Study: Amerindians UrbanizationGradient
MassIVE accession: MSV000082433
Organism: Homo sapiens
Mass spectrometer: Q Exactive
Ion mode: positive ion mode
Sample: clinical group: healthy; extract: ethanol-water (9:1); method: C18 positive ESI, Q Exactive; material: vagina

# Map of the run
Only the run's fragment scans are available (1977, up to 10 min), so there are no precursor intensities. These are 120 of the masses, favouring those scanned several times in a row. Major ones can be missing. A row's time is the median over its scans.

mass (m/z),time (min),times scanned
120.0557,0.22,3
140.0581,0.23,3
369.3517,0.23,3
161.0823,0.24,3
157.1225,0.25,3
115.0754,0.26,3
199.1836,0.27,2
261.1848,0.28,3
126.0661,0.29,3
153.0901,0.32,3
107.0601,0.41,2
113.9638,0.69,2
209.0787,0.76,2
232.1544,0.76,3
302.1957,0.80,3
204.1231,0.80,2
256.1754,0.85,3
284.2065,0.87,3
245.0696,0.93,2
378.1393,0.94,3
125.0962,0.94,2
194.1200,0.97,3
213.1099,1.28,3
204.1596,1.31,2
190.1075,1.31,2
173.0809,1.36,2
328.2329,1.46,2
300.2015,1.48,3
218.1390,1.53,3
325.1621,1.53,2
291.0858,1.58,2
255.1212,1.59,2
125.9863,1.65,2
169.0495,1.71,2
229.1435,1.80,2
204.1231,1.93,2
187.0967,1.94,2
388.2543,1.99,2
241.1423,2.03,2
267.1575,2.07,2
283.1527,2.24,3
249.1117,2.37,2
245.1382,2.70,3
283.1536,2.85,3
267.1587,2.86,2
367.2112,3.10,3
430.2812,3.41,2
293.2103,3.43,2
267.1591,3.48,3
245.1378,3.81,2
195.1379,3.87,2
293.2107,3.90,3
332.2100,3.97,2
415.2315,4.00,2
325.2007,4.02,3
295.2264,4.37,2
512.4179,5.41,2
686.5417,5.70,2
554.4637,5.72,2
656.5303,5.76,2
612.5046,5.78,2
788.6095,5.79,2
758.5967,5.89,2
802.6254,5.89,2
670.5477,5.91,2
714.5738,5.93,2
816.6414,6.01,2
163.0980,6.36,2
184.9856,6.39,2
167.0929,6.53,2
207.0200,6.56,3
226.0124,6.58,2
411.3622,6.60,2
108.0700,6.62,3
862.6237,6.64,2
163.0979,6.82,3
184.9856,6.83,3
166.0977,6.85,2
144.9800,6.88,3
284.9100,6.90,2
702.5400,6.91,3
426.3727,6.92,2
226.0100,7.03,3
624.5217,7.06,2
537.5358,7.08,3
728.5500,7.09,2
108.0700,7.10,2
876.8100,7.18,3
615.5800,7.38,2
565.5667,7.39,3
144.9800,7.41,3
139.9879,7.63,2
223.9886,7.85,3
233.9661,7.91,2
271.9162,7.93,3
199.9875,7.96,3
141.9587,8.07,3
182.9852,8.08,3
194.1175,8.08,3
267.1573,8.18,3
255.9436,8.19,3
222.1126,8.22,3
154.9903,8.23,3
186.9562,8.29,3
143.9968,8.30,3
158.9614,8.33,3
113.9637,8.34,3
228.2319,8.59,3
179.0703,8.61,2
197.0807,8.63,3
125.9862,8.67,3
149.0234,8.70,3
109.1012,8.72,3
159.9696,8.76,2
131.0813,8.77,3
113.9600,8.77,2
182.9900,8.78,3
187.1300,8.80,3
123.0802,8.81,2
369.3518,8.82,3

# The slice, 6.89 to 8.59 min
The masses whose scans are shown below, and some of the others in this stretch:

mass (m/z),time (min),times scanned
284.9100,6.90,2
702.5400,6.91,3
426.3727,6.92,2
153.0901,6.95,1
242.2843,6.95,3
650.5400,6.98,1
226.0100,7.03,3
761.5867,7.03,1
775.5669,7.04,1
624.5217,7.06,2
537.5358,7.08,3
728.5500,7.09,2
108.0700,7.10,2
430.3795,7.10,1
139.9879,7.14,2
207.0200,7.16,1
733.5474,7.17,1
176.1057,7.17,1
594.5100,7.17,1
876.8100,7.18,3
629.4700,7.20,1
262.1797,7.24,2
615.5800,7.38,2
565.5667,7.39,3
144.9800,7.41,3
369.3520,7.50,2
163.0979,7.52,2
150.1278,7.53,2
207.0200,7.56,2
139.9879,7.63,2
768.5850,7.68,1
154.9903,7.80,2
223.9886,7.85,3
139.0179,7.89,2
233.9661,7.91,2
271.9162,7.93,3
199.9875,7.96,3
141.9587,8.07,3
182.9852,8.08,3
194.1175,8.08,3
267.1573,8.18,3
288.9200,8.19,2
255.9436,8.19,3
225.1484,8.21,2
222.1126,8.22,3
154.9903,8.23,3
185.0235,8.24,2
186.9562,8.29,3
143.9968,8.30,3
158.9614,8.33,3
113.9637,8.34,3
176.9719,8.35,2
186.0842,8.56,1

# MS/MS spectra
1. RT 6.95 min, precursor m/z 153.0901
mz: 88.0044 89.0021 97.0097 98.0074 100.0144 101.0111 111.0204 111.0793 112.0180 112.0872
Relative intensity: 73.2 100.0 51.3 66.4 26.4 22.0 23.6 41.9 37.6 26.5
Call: Losses from the precursor: C2H2O to 111.0793. No formula scored well. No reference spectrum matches.

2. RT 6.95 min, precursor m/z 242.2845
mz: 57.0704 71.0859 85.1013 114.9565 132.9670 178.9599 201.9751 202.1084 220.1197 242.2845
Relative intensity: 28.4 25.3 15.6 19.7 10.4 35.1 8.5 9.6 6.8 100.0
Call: The ion is C16H36N+.

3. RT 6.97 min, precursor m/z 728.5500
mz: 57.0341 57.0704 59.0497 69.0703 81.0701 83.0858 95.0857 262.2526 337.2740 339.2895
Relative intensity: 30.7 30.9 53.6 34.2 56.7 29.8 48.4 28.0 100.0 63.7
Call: Fragments with one fitting formula: 95.0857 C7H11+, 83.0858 C6H11+, 81.0701 C6H9+, 69.0703 C5H9+, 59.0497 C3H7O+, 57.0704 C4H9+, 57.0341 C3H5O+. No formula scored well. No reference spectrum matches.

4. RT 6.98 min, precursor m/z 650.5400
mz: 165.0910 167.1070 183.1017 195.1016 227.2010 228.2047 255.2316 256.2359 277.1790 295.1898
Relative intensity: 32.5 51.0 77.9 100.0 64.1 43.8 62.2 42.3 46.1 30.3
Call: No formula scored well. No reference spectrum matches.

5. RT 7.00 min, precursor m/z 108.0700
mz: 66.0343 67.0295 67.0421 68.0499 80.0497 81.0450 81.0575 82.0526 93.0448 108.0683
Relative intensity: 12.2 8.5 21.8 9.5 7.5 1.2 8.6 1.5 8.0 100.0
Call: Fragments with one fitting formula: 93.0448 C5H5N2+, 81.0450 C4H5N2+, 80.0497 C5H6N+, 68.0499 C4H6N+, 67.0295 C3H3N2+, 66.0343 C4H4N+. No formula scored well. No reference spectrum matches.

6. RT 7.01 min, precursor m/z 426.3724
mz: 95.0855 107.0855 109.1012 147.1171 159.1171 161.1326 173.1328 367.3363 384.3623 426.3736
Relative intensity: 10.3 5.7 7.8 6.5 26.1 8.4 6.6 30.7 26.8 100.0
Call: Ion formula probably C29H48NO+. Estimated probability 0.76.
Peak formulas, by exact mass:
m/z 426.3736 C29H48NO+ precursor
m/z 384.3623 C27H46N+ (loss of C2H2O)
m/z 367.3363 C27H43+ (loss of C2H5NO)
m/z 173.1328 C13H17+
m/z 161.1326 C12H17+
m/z 159.1171 C12H15+
m/z 147.1171 C11H15+
m/z 109.1012 C8H13+
m/z 107.0855 C8H11+
m/z 95.0855 C7H11+
Ranked candidates:
CC(=O)NC1CCC2(C)C(=CC=C3C2CCC2(C)C3CCC2C(C)CCCC(C)C)C1 as [M+H]+ (0.07)
CC(=O)NC1CC2C3CCC(C(C)CCCC(C)C)C3(C)CCC2C2(C)CCC(O)CC12O as [M+H-2H2O]+ (0.04)
not listed (0.89)

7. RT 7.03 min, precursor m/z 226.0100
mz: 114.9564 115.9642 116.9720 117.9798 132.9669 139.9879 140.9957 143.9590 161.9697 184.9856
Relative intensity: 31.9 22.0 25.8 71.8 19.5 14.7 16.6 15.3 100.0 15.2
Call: Likely inorganic or metal-containing ion. Estimated probability 0.80.

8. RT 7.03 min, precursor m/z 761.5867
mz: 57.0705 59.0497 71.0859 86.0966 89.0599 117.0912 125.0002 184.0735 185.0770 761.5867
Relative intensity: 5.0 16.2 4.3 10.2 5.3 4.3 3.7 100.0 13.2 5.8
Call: Fragments with one fitting formula: 89.0599 C4H9O2+, 86.0966 C5H12N+, 59.0497 C3H7O+. No formula scored well. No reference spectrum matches.

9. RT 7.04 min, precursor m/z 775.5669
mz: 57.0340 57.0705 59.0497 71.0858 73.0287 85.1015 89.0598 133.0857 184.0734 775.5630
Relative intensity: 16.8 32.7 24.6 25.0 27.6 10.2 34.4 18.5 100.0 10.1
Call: Fragments with one fitting formula: 89.0598 C4H9O2+, 85.1015 C6H13+, 73.0287 C3H5O2+, 71.0858 C5H11+, 59.0497 C3H7O+, 57.0705 C4H9+, 57.0340 C3H5O+. Often a marker: 89.0598 (polyethylene glycol unit); isomers are possible. No formula scored well. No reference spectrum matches.

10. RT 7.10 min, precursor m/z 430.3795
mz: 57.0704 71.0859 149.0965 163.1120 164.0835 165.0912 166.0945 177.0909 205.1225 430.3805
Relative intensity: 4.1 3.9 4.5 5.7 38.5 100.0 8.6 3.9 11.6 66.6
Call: Fragments with one fitting formula: 163.1120 C11H15O+. No formula scored well. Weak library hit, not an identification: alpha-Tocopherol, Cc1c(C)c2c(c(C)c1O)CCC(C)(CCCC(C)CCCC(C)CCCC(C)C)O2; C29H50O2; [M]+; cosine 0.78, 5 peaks.

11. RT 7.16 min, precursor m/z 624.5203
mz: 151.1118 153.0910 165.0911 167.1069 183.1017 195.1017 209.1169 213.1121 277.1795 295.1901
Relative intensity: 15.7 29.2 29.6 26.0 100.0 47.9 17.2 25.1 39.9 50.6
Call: Ion formula probably C37H70NO6+. Estimated probability 0.52.
Peak formulas, by exact mass:
m/z 295.1901 C17H27O4+
m/z 277.1795 C17H25O3+
m/z 213.1121 C11H17O4+
m/z 209.1169 C12H17O3+
m/z 195.1017 C11H15O3+
m/z 183.1017 C10H15O3+
m/z 167.1069 C10H15O2+
m/z 165.0911 C10H13O2+
m/z 153.0910 C9H13O2+
m/z 151.1118 C10H15O+

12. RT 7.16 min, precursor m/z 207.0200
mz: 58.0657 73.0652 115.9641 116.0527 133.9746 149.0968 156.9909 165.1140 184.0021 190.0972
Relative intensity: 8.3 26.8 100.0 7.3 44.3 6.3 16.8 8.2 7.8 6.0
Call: No formula scored well. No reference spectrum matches.

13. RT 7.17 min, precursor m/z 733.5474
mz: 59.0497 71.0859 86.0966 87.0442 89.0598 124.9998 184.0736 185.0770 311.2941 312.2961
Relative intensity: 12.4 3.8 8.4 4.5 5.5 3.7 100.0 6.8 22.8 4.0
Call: Ion formula probably C39H78N2O8P+.
Peak formulas, by exact mass:
m/z 311.2941 C20H39O2+
m/z 184.0736 C5H15NO4P+
m/z 87.0442 C4H7O2+
m/z 86.0966 C5H12N+
m/z 59.0497 C3H7O+

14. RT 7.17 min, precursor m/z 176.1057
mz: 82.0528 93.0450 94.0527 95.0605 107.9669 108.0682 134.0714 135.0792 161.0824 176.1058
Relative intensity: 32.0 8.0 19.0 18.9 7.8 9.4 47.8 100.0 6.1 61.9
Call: Ion formula probably C9H15NNaO+. This ion alone may not settle the call.

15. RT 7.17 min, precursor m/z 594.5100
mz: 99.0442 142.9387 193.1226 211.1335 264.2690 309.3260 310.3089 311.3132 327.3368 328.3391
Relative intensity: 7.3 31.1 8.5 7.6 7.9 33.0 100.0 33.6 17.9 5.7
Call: Ion formula probably C36H68NO5+. This scan alone may not settle the call.

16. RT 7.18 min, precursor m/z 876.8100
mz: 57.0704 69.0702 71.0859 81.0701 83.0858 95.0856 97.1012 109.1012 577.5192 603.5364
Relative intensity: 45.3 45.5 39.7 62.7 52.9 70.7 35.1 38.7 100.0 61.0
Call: Fragments with one fitting formula: 109.1012 C8H13+, 97.1012 C7H13+, 95.0856 C7H11+, 83.0858 C6H11+, 81.0701 C6H9+, 71.0859 C5H11+, 69.0702 C5H9+, 57.0704 C4H9+. No formula scored well. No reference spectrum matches.

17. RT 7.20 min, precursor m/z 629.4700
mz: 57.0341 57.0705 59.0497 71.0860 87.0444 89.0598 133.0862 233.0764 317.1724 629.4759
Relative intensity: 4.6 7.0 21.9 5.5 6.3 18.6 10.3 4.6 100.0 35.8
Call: Fragments with one fitting formula: 133.0862 C6H13O3+, 89.0598 C4H9O2+, 87.0444 C4H7O2+, 71.0860 C5H11+, 59.0497 C3H7O+, 57.0705 C4H9+. Often a marker: 89.0598 (polyethylene glycol unit); isomers are possible. No formula scored well. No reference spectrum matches.

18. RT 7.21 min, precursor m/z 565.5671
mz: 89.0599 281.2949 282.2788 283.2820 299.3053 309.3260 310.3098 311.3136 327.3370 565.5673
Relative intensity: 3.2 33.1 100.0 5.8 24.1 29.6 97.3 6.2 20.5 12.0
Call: [M+H]+ of C36H72N2O2; probably N-[2-(hexadecanoylamino)ethyl]octadecanamide, CCCCCCCCCCCCCCCCCC(=O)NCCNC(=O)CCCCCCCCCCCCCCC or a near isomer. Estimated probability 0.73. Likely class: Fatty Acyls.
Peak formulas, by exact mass:
m/z 565.5673 C36H73N2O2+ precursor
m/z 327.3370 C20H43N2O+
m/z 310.3098 C20H40NO+
m/z 309.3260 C20H41N2+
m/z 299.3053 C18H39N2O+
m/z 282.2788 C18H36NO+
m/z 281.2949 C18H37N2+

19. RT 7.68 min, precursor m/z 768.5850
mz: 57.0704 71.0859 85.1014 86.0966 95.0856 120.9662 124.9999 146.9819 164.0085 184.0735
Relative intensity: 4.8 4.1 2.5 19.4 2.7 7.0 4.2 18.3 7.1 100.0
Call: The ion is C44H83NO7P+. Estimated probability 0.96.
Peak formulas, by exact mass:
m/z 184.0735 C5H15NO4P+
m/z 124.9999 C2H6O4P+
m/z 86.0966 C5H12N+
m/z 71.0859 C5H11+
m/z 57.0704 C4H9+

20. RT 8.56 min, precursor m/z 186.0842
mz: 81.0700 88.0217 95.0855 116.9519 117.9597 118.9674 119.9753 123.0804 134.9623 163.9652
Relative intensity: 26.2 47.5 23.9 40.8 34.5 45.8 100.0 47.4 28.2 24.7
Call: No formula scored well. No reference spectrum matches.

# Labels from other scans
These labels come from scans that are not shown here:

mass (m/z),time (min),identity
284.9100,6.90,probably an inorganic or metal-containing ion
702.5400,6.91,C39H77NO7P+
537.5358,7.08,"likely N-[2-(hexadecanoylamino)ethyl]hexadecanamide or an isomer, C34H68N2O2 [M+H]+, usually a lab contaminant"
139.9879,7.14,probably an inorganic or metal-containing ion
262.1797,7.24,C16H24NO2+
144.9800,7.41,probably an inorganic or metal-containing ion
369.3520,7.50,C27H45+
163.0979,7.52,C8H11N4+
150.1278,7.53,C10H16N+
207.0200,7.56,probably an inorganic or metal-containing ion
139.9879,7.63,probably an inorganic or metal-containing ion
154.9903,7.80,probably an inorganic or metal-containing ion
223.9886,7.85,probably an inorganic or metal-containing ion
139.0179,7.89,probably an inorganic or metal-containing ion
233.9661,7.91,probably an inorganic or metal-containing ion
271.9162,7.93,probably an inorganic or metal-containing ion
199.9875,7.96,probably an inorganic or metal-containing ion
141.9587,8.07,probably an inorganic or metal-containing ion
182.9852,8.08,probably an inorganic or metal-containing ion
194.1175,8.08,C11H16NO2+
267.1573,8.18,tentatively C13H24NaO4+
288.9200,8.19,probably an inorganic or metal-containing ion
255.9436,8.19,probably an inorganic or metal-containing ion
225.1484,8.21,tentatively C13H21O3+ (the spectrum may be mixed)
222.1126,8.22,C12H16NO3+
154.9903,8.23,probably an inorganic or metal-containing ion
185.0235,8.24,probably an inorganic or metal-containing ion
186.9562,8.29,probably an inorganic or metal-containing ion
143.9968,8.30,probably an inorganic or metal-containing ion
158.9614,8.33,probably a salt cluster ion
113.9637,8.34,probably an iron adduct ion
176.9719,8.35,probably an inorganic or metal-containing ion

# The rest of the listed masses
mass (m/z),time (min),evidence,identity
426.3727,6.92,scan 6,tentatively C29H48NO+
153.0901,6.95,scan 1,unlabelled
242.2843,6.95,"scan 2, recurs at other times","probably C16H36N+ (perhaps background, or a peak's tail)"
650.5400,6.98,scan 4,unlabelled
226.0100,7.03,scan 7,probably an inorganic or metal-containing ion
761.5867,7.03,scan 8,unlabelled
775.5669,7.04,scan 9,unlabelled
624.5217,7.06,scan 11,tentatively C37H70NO6+
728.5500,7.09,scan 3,unlabelled
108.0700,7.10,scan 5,unlabelled
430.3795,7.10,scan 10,unlabelled
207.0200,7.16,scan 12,unlabelled
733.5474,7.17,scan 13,tentatively C39H78N2O8P+
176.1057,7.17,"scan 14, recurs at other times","tentatively C9H15NNaO+ (perhaps background, or a peak's tail)"
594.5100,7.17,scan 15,tentatively C36H68NO5+
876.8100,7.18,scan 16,unlabelled
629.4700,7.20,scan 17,unlabelled
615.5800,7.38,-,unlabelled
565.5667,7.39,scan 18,"likely N-[2-(hexadecanoylamino)ethyl]octadecanamide or an isomer, C36H72N2O2 [M+H]+, usually a lab contaminant"
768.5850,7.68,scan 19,C44H83NO7P+
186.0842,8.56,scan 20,unlabelled